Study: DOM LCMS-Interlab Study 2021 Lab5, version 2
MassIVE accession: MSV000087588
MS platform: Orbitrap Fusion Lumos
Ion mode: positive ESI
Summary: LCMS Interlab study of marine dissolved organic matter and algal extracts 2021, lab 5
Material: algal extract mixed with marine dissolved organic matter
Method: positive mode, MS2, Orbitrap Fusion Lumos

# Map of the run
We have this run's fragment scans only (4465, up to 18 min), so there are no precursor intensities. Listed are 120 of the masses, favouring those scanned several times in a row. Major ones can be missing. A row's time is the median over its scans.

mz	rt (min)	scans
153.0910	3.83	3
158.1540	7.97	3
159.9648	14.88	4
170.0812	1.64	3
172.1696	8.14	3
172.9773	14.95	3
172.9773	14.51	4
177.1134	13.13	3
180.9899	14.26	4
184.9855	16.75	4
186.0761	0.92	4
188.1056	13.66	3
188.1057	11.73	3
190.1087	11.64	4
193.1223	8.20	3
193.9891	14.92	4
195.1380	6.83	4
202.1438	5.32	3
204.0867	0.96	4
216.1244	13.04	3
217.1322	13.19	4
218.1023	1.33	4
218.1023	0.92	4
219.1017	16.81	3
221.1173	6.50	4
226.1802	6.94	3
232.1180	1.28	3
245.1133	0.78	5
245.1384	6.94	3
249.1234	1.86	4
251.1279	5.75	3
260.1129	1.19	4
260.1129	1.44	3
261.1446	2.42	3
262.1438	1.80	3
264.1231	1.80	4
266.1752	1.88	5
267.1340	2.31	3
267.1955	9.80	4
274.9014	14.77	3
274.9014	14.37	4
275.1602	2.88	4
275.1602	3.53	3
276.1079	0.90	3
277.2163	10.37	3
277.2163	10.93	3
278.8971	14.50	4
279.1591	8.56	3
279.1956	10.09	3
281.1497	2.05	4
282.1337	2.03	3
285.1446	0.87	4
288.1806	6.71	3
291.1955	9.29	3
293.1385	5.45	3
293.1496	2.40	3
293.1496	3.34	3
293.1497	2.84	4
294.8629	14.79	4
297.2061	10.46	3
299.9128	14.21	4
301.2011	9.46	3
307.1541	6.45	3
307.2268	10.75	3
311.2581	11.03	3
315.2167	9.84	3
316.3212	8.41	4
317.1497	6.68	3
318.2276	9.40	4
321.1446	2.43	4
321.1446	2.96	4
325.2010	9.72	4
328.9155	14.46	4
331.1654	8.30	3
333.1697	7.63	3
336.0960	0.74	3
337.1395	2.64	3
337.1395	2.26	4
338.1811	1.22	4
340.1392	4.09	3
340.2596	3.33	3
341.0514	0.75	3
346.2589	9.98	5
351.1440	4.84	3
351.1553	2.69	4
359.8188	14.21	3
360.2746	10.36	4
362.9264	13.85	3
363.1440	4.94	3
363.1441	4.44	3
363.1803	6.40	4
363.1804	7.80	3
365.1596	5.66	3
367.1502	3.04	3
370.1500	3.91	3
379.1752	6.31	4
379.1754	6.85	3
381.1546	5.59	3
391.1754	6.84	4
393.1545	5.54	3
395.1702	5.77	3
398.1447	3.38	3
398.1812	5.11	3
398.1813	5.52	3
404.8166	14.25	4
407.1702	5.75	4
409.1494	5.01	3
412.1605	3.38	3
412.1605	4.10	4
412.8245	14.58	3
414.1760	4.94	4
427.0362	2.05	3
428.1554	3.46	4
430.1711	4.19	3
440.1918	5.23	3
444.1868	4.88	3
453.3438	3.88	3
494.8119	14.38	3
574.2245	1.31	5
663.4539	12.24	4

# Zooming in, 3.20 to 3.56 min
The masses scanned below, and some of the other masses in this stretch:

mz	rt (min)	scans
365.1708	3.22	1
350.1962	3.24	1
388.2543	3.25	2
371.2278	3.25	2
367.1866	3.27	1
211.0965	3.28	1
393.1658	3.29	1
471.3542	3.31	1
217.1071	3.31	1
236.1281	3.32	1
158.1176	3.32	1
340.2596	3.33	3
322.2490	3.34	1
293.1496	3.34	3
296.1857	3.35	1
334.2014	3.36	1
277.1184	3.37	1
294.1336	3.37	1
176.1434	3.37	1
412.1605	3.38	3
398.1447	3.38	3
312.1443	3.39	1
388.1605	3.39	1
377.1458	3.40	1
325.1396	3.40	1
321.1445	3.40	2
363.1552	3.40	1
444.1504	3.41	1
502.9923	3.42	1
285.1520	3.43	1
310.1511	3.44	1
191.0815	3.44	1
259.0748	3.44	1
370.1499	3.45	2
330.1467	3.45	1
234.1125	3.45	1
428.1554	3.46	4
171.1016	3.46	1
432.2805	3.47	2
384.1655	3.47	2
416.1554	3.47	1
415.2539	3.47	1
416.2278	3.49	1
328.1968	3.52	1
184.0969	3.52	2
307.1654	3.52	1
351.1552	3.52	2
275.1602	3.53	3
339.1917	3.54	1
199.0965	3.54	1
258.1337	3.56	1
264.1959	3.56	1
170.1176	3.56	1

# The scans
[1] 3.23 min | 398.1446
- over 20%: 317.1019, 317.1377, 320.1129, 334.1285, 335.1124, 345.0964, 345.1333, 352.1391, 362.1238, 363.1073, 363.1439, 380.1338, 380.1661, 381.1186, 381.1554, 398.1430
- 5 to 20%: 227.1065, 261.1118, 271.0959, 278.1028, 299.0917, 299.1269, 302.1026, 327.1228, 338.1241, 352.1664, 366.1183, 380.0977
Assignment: Best ion formula, uncertain: C18H24NO9+. Estimated probability 0.89.
Assigned peaks:
- 398.1430 precursor
- 380.1338 C18H22NO8+
- 366.1183 C17H20NO8+
- 363.1073 C18H19O8+
- 352.1391 C17H22NO7+
- 345.0964 C18H17O7+
- 335.1124 C17H19O7+
- 334.1285 C17H20NO6+
- 320.1129 C16H18NO6+
- 317.1019 C17H17O6+
- 302.1026 C16H16NO5+
- 299.0917 C17H15O5+
- 271.0959 C16H15O4+
- 261.1118 C15H17O4+
- 227.1065 C15H15O2+

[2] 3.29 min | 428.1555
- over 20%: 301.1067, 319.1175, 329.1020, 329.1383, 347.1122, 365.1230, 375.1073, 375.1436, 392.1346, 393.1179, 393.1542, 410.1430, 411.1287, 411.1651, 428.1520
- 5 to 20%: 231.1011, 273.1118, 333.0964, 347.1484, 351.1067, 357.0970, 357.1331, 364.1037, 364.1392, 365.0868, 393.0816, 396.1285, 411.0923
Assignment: Ion formula C19H26NO10+; adduct and structure open. Estimated probability 0.98.
Assigned peaks:
- 428.1520 precursor
- 411.1287 C19H23O10+
- 410.1430 C19H24NO9+
- 396.1285 C18H22NO9+
- 393.1179 C19H21O9+
- 375.1073 C19H19O8+
- 365.1230 C18H21O8+
- 365.0868 C17H17O9+
- 364.1392 C18H22NO7+
- 357.0970 C19H17O7+
- 351.1067 C17H19O8+
- 347.1122 C18H19O7+
- 333.0964 C17H17O7+
- 329.1020 C18H17O6+
- 319.1175 C17H19O6+
- 301.1067 C17H17O5+
- 273.1118 C16H17O4+
- 231.1011 C14H15O3+

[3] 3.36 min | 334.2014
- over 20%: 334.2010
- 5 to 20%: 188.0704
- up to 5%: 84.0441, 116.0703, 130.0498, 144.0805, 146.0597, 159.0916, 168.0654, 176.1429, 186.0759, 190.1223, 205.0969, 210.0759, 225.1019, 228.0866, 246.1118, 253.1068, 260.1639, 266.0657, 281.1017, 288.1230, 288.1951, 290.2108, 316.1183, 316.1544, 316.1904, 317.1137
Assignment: Best ion formula, uncertain: C19H28NO4+. Estimated probability 0.79.
Assigned peaks:
- 334.2010 precursor
- 316.1904 C19H26NO3+
- 290.2108 C18H28NO2+
- 246.1118 C14H16NO3+
- 190.1223 C12H16NO+
- 188.0704 C11H10NO2+
- 186.0759 C8H12NO4+
- 176.1429 C12H18N+
- 168.0654 C8H10NO3+
- 146.0597 C9H8NO+
- 144.0805 C10H10N+
- 130.0498 C5H8NO3+
- 116.0703 C5H10NO2+
- 84.0441 C4H6NO+

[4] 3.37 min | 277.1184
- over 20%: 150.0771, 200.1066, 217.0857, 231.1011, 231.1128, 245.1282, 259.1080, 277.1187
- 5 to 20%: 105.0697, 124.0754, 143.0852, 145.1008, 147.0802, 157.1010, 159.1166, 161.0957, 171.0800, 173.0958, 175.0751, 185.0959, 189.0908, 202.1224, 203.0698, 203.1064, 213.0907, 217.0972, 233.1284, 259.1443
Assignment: Ion formula C14H17N2O4+; adduct and structure open. This scan alone may not settle the call. Estimated probability 0.95.
Assigned peaks:
- 277.1187 precursor
- 259.1080 C14H15N2O3+
- 233.1284 C13H17N2O2+
- 231.1128 C13H15N2O2+
- 217.0972 C12H13N2O2+
- 217.0857 C13H13O3+
- 203.1064 C13H15O2+
- 203.0698 C12H11O3+
- 202.1224 C13H16NO+
- 200.1066 C13H14NO+
- 189.0908 C12H13O2+
- 185.0959 C13H13O+
- 175.0751 C11H11O2+
- 173.0958 C12H13O+
- 171.0800 C12H11O+
- 161.0957 C11H13O+
- 159.1166 C12H15+
- 157.1010 C12H13+
- 147.0802 C10H11O+
- 145.1008 C11H13+
- 143.0852 C11H11+
- 124.0754 C7H10NO+
- 105.0697 C8H9+

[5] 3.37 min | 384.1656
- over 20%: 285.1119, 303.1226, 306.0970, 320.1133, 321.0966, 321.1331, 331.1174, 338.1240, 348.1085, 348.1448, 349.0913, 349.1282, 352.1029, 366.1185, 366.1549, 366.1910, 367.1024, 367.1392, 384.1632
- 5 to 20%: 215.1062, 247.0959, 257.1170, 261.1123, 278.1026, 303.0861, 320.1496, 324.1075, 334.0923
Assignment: Ion formula C18H26NO8+; adduct and structure open. Estimated probability 0.98.
Assigned peaks:
- 384.1632 precursor
- 366.1549 C18H24NO7+
- 349.1282 C18H21O7+
- 331.1174 C18H19O6+
- 324.1075 C15H18NO7+
- 321.1331 C17H21O6+
- 321.0966 C16H17O7+
- 320.1496 C17H22NO5+
- 306.0970 C15H16NO6+
- 303.1226 C17H19O5+
- 303.0861 C16H15O6+
- 285.1119 C17H17O4+
- 278.1026 C14H16NO5+
- 261.1123 C15H17O4+
- 257.1170 C16H17O3+
- 247.0959 C14H15O4+
- 215.1062 C14H15O2+

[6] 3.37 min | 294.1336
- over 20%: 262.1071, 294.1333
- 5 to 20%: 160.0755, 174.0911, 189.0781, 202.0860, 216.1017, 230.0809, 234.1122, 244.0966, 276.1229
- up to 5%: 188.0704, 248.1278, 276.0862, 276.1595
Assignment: Ion formula C15H20NO5+; adduct and structure open. Estimated probability 1.00.
Assigned peaks:
- 294.1333 precursor
- 276.1229 C15H18NO4+
- 262.1071 C14H16NO4+
- 244.0966 C14H14NO3+
- 234.1122 C13H16NO3+
- 230.0809 C13H12NO3+
- 216.1017 C13H14NO2+
- 202.0860 C12H12NO2+
- 188.0704 C11H10NO2+
- 174.0911 C11H12NO+
- 160.0755 C10H10NO+

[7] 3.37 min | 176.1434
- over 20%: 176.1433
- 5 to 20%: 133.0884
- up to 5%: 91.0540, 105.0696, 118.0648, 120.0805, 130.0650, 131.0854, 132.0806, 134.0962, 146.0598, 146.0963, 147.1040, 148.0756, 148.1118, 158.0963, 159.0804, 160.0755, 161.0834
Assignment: Ion formula C12H18N+; adduct and structure open. Estimated probability 1.00.
Assigned peaks:
- 176.1433 precursor
- 148.1118 C10H14N+
- 146.0963 C10H12N+
- 134.0962 C9H12N+
- 132.0806 C9H10N+
- 118.0648 C8H8N+

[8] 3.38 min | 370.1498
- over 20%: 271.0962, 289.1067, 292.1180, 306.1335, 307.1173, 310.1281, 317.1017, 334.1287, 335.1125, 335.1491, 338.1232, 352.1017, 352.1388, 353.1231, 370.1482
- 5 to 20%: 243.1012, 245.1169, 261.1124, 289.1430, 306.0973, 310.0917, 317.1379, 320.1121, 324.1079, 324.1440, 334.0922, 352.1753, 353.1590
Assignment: Ion formula C17H24NO8+; adduct and structure open. Estimated probability 1.00.
Assigned peaks:
- 370.1482 precursor
- 353.1231 C17H21O8+
- 352.1388 C17H22NO7+
- 338.1232 C16H20NO7+
- 335.1125 C17H19O7+
- 334.1287 C17H20NO6+
- 324.1440 C16H22NO6+
- 324.1079 C15H18NO7+
- 320.1121 C16H18NO6+
- 317.1017 C17H17O6+
- 310.1281 C15H20NO6+
- 310.0917 C14H16NO7+
- 307.1173 C16H19O6+
- 306.1335 C16H20NO5+
- 306.0973 C15H16NO6+
- 292.1180 C15H18NO5+
- 289.1067 C16H17O5+
- 271.0962 C16H15O4+
- 261.1124 C15H17O4+
- 245.1169 C15H17O3+
- 243.1012 C15H15O3+

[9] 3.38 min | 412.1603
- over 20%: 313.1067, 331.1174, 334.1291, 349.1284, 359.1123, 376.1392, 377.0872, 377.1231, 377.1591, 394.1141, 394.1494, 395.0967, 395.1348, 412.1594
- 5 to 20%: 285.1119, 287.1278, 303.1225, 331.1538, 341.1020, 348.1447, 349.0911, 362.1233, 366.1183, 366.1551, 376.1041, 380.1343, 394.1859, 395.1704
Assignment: Ion formula C19H26NO9+; adduct and structure open. Estimated probability 0.98.
Assigned peaks:
- 412.1594 precursor
- 394.1494 C19H24NO8+
- 380.1343 C18H22NO8+
- 377.1231 C19H21O8+
- 376.1392 C19H22NO7+
- 366.1551 C18H24NO7+
- 366.1183 C17H20NO8+
- 362.1233 C18H20NO7+
- 359.1123 C19H19O7+
- 349.1284 C18H21O7+
- 349.0911 C17H17O8+
- 341.1020 C19H17O6+
- 331.1174 C18H19O6+
- 313.1067 C18H17O5+
- 303.1225 C17H19O5+
- 287.1278 C17H19O4+
- 285.1119 C17H17O4+

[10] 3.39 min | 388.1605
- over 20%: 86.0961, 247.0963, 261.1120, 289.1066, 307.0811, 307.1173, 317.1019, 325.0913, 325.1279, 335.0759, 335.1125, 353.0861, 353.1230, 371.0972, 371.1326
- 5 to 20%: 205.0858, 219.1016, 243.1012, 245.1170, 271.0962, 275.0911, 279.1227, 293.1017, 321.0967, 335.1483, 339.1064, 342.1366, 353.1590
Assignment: Ion formula C17H26NO9+; adduct and structure open. Estimated probability 1.00.
Assigned peaks:
- 371.1326 C17H23O9+
- 353.1230 C17H21O8+
- 339.1064 C16H19O8+
- 335.1125 C17H19O7+
- 325.1279 C16H21O7+
- 325.0913 C15H17O8+
- 321.0967 C16H17O7+
- 317.1019 C17H17O6+
- 307.1173 C16H19O6+
- 307.0811 C15H15O7+
- 293.1017 C15H17O6+
- 289.1066 C16H17O5+
- 279.1227 C15H19O5+
- 275.0911 C15H15O5+
- 271.0962 C16H15O4+
- 261.1120 C15H17O4+
- 247.0963 C14H15O4+
- 245.1170 C15H17O3+
- 243.1012 C15H15O3+
- 219.1016 C13H15O3+
- 205.0858 C12H13O3+

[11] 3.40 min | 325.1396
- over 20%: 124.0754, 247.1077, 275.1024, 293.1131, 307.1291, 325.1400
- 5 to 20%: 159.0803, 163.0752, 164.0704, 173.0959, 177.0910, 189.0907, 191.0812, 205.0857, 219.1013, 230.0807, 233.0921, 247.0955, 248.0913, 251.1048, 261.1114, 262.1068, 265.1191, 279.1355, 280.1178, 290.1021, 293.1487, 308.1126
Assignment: Ion formula C15H21N2O6+; adduct and structure open. Estimated probability 1.00.
Assigned peaks:
- 325.1400 precursor
- 308.1126 C15H18NO6+
- 307.1291 C15H19N2O5+
- 293.1131 C14H17N2O5+
- 290.1021 C15H16NO5+
- 280.1178 C14H18NO5+
- 275.1024 C14H15N2O4+
- 262.1068 C14H16NO4+
- 248.0913 C13H14NO4+
- 247.1077 C13H15N2O3+
- 247.0955 C14H15O4+
- 233.0921 C12H13N2O3+
- 230.0807 C13H12NO3+
- 219.1013 C13H15O3+
- 205.0857 C12H13O3+
- 191.0812 C10H11N2O2+
- 189.0907 C12H13O2+
- 177.0910 C11H13O2+
- 173.0959 C12H13O+
- 164.0704 C9H10NO2+
- 163.0752 C10H11O2+
- 159.0803 C11H11O+
- 124.0754 C7H10NO+

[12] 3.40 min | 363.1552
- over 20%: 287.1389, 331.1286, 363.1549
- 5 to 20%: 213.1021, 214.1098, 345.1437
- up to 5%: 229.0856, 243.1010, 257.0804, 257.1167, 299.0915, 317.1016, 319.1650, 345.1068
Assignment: Ion C18H23N2O6+, likely [M+H]+ of C18H22N2O6; structure open. Estimated probability 0.90.
Assigned peaks:
- 363.1549 precursor
- 345.1437 C18H21N2O5+
- 331.1286 C17H19N2O5+
- 319.1650 C17H23N2O4+
- 287.1389 C16H19N2O3+
- 213.1021 C13H13N2O+

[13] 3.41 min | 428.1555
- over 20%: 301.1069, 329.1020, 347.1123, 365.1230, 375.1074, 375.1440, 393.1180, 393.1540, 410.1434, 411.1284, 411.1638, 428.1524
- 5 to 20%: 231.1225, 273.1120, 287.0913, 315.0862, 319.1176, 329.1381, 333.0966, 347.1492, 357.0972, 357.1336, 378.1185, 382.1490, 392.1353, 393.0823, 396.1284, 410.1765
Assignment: Ion formula C19H26NO10+; adduct and structure open. Estimated probability 0.98.
Assigned peaks:
- 428.1524 precursor
- 411.1284 C19H23O10+
- 410.1434 C19H24NO9+
- 396.1284 C18H22NO9+
- 393.1180 C19H21O9+
- 382.1490 C18H24NO8+
- 378.1185 C18H20NO8+
- 375.1074 C19H19O8+
- 365.1230 C18H21O8+
- 357.0972 C19H17O7+
- 347.1123 C18H19O7+
- 333.0966 C17H17O7+
- 329.1020 C18H17O6+
- 319.1176 C17H19O6+
- 315.0862 C17H15O6+
- 301.1069 C17H17O5+
- 287.0913 C16H15O5+
- 273.1120 C16H17O4+
- 231.1225 C11H19O5+

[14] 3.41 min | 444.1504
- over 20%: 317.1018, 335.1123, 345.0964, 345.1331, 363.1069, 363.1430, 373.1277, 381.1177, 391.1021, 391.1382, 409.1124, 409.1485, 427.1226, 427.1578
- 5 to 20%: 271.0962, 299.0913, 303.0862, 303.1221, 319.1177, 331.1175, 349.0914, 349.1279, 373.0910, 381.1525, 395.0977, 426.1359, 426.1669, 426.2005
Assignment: Ion C19H26NO11+, likely [M+NH4]+ of C19H22O11; structure open. Estimated probability 0.97.
Assigned peaks:
- 427.1226 C19H23O11+
- 409.1124 C19H21O10+
- 395.0977 C18H19O10+
- 391.1021 C19H19O9+
- 381.1177 C18H21O9+
- 373.0910 C19H17O8+
- 363.1069 C18H19O8+
- 349.1279 C18H21O7+
- 349.0914 C17H17O8+
- 345.0964 C18H17O7+
- 335.1123 C17H19O7+
- 331.1175 C18H19O6+
- 319.1177 C17H19O6+
- 317.1018 C17H17O6+
- 303.1221 C17H19O5+
- 303.0862 C16H15O6+
- 299.0913 C17H15O5+
- 271.0962 C16H15O4+

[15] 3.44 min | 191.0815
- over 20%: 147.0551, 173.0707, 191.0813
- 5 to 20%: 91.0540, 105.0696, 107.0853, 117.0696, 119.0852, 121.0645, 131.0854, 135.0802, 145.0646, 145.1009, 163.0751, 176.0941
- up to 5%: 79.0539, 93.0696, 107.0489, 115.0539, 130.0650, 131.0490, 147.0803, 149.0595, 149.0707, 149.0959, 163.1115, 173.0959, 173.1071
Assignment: Ion formula C10H11N2O2+; adduct and structure open. Estimated probability 1.00.
Assigned peaks:
- 191.0813 precursor
- 173.0707 C10H9N2O+
- 149.0707 C8H9N2O+
- 147.0551 C8H7N2O+
- 135.0802 C9H11O+
- 130.0650 C9H8N+
- 121.0645 C8H9O+
- 119.0852 C9H11+
- 117.0696 C9H9+
- 107.0853 C8H11+
- 105.0696 C8H9+
- 93.0696 C7H9+
- 91.0540 C7H7+
- 79.0539 C6H7+

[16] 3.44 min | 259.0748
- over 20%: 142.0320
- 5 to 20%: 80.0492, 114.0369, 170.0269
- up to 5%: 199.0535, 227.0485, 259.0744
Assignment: Ion C10H15N2O4S+, likely [M+H]+ of C10H14N2O4S; structure open. Estimated probability 0.98.
Assigned peaks:
- 259.0744 precursor
- 199.0535 C8H11N2O2S+
- 170.0269 C7H8NO2S+
- 142.0320 C6H8NOS+
- 114.0369 C5H8NS+
- 80.0492 C5H6N+

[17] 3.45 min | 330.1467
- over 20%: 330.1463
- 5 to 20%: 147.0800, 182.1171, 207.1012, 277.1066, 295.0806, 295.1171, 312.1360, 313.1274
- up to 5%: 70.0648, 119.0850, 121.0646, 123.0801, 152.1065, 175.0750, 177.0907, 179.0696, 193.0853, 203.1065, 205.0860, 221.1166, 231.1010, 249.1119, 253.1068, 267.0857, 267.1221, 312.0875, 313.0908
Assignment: Losses from the precursor: H2O to 312.1360. Fragments with one fitting formula: 152.1065 C9H14NO+, 123.0801 C8H11O+, 121.0646 C8H9O+, 119.0850 C9H11+, 70.0648 C4H8N+. Candidate ion formulas, none certain: C20H21NNaO2+ 0.08. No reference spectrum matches.

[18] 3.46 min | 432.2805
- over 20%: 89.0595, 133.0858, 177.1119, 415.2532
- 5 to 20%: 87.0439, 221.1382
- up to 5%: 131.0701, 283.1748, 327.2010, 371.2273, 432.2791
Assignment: Likely Nonaethylene glycol, OCCOCCOCCOCCOCCOCCOCCOCCOCCO (C18H38O10, [M+NH4]+). Estimated probability 0.88.
Candidates for C18H38O10 [M+NH4]+, with the chance of each:
- Nonaethylene glycol, OCCOCCOCCOCCOCCOCCOCCOCCOCCO 0.88
- other 0.12
Assigned peaks:
- 432.2791 precursor
- 415.2532 C18H39O10+
- 221.1382 C10H21O5+ (piece *CCOCCOCCOCCOCCO)
- 177.1119 C8H17O4+ (piece *CCOCCOCCOCCO)
- 133.0858 C6H13O3+ (piece *CCOCCOCCO)
- 89.0595 C4H9O2+ (piece *CCOCCO)
- 87.0439 C4H7O2+

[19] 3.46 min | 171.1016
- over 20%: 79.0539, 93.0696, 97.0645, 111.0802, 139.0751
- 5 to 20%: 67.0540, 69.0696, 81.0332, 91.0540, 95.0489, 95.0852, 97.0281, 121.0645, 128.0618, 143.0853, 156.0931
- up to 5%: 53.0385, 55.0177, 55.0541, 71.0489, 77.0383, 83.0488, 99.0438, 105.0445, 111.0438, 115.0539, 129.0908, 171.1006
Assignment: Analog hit: Methyl jasmonate | CCC=CCC1C(=O)CCC1CC(=O)OC | [M+H]+ | delta -54.0470 | -C4H6. Ion C9H15O3+, neutral C9H14O3. The scaffold is a hypothesis.
Assigned peaks:
- 171.1006 precursor
- 139.0751 C8H11O2+
- 121.0645 C8H9O+
- 111.0802 C7H11O+
- 111.0438 C6H7O2+
- 97.0645 C6H9O+
- 97.0281 C5H5O2+
- 95.0852 C7H11+
- 95.0489 C6H7O+
- 93.0696 C7H9+
- 91.0540 C7H7+
- 83.0488 C5H7O+
- 79.0539 C6H7+
- 77.0383 C6H5+
- 69.0696 C5H9+
- 67.0540 C5H7+
- 55.0541 C4H7+
- 55.0177 C3H3O+
- 53.0385 C4H5+

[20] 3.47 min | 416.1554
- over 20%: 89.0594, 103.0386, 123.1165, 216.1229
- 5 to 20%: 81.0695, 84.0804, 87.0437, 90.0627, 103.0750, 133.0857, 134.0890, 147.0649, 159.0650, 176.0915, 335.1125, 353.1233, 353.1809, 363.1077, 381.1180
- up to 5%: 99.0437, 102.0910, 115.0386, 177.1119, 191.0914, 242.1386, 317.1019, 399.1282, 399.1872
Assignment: Ion formula C18H26NO10+; adduct and structure open. Estimated probability 0.99.
Assigned peaks:
- 399.1282 C18H23O10+
- 381.1180 C18H21O9+
- 363.1077 C18H19O8+
- 353.1233 C17H21O8+
- 335.1125 C17H19O7+
- 317.1019 C17H17O6+
- 242.1386 C12H20NO4+
- 216.1229 C10H18NO4+
- 176.0915 C7H14NO4+
- 159.0650 C7H11O4+
- 147.0649 C6H11O4+
- 133.0857 C6H13O3+
- 123.1165 C9H15+
- 115.0386 C5H7O3+
- 103.0750 C5H11O2+
- 103.0386 C4H7O3+
- 89.0594 C4H9O2+
- 87.0437 C4H7O2+
- 81.0695 C6H9+

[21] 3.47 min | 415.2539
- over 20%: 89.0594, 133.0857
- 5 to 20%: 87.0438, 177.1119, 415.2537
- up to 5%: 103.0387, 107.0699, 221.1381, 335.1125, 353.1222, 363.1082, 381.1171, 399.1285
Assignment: Comes out with scan 18, and together they fit one molecule, C18H38O10, as [M+NH4]+ there and [M+H]+ here. Tentative: Nonaethylene glycol (C18H38O10, [M+H]+), OCCOCCOCCOCCOCCOCCOCCOCCOCCO, or a close isomer.
Assigned peaks:
- 415.2537 precursor
- 221.1381 C10H21O5+
- 177.1119 C8H17O4+
- 133.0857 C6H13O3+
- 107.0699 C4H11O3+
- 89.0594 C4H9O2+
- 87.0438 C4H7O2+

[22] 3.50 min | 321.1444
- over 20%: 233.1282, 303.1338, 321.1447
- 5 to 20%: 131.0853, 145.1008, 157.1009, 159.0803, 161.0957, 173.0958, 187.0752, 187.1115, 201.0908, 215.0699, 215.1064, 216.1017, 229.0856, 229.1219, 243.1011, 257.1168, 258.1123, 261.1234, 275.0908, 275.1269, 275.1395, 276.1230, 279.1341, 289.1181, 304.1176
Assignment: Ion formula C16H21N2O5+; adduct and structure open. Estimated probability 0.99.
Assigned peaks:
- 321.1447 precursor
- 304.1176 C16H18NO5+
- 303.1338 C16H19N2O4+
- 289.1181 C15H17N2O4+
- 279.1341 C14H19N2O4+
- 276.1230 C15H18NO4+
- 275.0908 C15H15O5+
- 261.1234 C14H17N2O3+
- 258.1123 C15H16NO3+
- 243.1011 C15H15O3+
- 233.1282 C13H17N2O2+
- 229.1219 C15H17O2+
- 229.0856 C14H13O3+
- 216.1017 C13H14NO2+
- 215.1064 C14H15O2+
- 215.0699 C13H11O3+
- 201.0908 C13H13O2+
- 187.1115 C13H15O+
- 187.0752 C12H11O2+
- 173.0958 C12H13O+
- 161.0957 C11H13O+
- 159.0803 C11H11O+
- 157.1009 C12H13+
- 145.1008 C11H13+
- 131.0853 C10H11+

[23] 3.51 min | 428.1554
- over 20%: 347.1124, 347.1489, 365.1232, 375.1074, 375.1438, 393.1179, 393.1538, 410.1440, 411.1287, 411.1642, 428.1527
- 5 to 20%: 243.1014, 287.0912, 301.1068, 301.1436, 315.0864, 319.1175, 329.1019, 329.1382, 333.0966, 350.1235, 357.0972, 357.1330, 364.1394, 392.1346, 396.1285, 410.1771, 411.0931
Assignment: Ion formula C19H26NO10+; adduct and structure open. Estimated probability 0.98.
Assigned peaks:
- 428.1527 precursor
- 411.1287 C19H23O10+
- 410.1440 C19H24NO9+
- 396.1285 C18H22NO9+
- 393.1179 C19H21O9+
- 375.1074 C19H19O8+
- 365.1232 C18H21O8+
- 364.1394 C18H22NO7+
- 357.0972 C19H17O7+
- 350.1235 C17H20NO7+
- 347.1124 C18H19O7+
- 333.0966 C17H17O7+
- 329.1019 C18H17O6+
- 319.1175 C17H19O6+
- 315.0864 C17H15O6+
- 301.1436 C18H21O4+
- 301.1068 C17H17O5+
- 287.0912 C16H15O5+
- 243.1014 C15H15O3+

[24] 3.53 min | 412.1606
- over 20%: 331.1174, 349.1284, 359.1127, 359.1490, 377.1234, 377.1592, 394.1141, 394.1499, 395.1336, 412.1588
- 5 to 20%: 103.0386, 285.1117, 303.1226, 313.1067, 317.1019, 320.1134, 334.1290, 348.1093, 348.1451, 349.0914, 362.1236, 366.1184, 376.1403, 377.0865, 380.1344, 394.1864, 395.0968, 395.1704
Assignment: Ion formula C19H26NO9+; adduct and structure open. Estimated probability 0.98.
Assigned peaks:
- 412.1588 precursor
- 395.1336 C19H23O9+
- 394.1499 C19H24NO8+
- 380.1344 C18H22NO8+
- 377.1234 C19H21O8+
- 366.1184 C17H20NO8+
- 362.1236 C18H20NO7+
- 359.1127 C19H19O7+
- 349.1284 C18H21O7+
- 349.0914 C17H17O8+
- 331.1174 C18H19O6+
- 317.1019 C17H17O6+
- 313.1067 C18H17O5+
- 303.1226 C17H19O5+
- 285.1117 C17H17O4+
- 103.0386 C4H7O3+

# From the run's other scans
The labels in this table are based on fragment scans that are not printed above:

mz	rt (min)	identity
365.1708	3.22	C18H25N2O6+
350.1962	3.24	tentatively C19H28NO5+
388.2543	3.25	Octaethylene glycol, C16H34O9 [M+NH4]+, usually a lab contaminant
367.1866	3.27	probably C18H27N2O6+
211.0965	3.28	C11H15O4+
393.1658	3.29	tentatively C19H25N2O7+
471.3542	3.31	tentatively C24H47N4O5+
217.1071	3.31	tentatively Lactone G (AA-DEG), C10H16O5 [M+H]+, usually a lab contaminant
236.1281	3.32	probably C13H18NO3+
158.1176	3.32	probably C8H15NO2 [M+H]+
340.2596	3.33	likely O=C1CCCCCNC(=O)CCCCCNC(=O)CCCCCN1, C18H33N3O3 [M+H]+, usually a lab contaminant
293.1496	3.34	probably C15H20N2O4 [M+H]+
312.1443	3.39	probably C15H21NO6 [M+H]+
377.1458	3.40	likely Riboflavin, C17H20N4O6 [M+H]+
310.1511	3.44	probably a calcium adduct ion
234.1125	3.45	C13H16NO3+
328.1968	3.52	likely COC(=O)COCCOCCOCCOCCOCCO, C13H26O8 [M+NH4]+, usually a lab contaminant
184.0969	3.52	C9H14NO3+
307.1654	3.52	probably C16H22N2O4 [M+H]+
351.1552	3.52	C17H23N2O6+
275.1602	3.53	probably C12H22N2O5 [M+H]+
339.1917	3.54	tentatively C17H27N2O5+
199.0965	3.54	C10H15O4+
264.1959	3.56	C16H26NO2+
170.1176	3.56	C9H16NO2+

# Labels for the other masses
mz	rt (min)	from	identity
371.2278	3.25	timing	probably [M+H]+ of the molecule that gives 388.2543 (Octaethylene glycol), usually a lab contaminant
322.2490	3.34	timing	probably [M+H-H2O]+ of the molecule that gives 340.2596 (likely O=C1CCCCCNC(=O)CCCCCNC(=O)CCCCCN1), usually a lab contaminant
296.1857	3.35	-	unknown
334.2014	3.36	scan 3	tentatively C19H28NO4+
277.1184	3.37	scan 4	probably C14H17N2O4+
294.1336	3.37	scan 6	C15H20NO5+
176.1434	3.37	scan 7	C12H18N+
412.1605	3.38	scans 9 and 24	C19H26NO9+
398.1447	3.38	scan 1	tentatively C18H24NO9+
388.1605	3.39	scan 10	C17H26NO9+
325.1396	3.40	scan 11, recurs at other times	C15H21N2O6+ (perhaps background, or a peak's tail)
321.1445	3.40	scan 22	C16H21N2O5+
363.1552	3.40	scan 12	probably C18H22N2O6 [M+H]+
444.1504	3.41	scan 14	probably C19H22O11 [M+NH4]+
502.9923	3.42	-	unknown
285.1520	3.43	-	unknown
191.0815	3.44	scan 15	C10H11N2O2+
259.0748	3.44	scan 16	probably C10H14N2O4S [M+H]+
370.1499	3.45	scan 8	C17H24NO8+
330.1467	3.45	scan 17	unknown
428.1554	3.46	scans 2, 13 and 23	C19H26NO10+
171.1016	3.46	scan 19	probably C9H14O3 [M+H]+
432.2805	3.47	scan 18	likely Nonaethylene glycol, C18H38O10 [M+NH4]+, usually a lab contaminant
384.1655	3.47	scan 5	C18H26NO8+
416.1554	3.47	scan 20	C18H26NO10+
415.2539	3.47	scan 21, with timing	probably [M+H]+ of the molecule that gives 432.2805 (likely Nonaethylene glycol), usually a lab contaminant
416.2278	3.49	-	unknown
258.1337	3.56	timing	probably [M+H-NH3]+ of the molecule that gives 275.1602 (C12H22N2O5)

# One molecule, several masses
- At 3.25 min, 2 masses probably come from one molecule, Octaethylene glycol (C16H34O9), usually a lab contaminant: 388.2543 [M+NH4]+ and 371.2278 [M+H]+.
- At 3.33 min, 2 masses probably come from one molecule, likely O=C1CCCCCNC(=O)CCCCCNC(=O)CCCCCN1 (C18H33N3O3), usually a lab contaminant: 340.2596 [M+H]+ and 322.2490 [M+H-H2O]+.
- At 3.47 min, 2 masses probably come from one molecule, likely Nonaethylene glycol (C18H38O10), usually a lab contaminant: 432.2805 [M+NH4]+ and 415.2539 [M+H]+.
- At 3.53 min, 2 masses probably come from one molecule, C12H22N2O5: 275.1602 [M+H]+ and 258.1337 [M+H-NH3]+.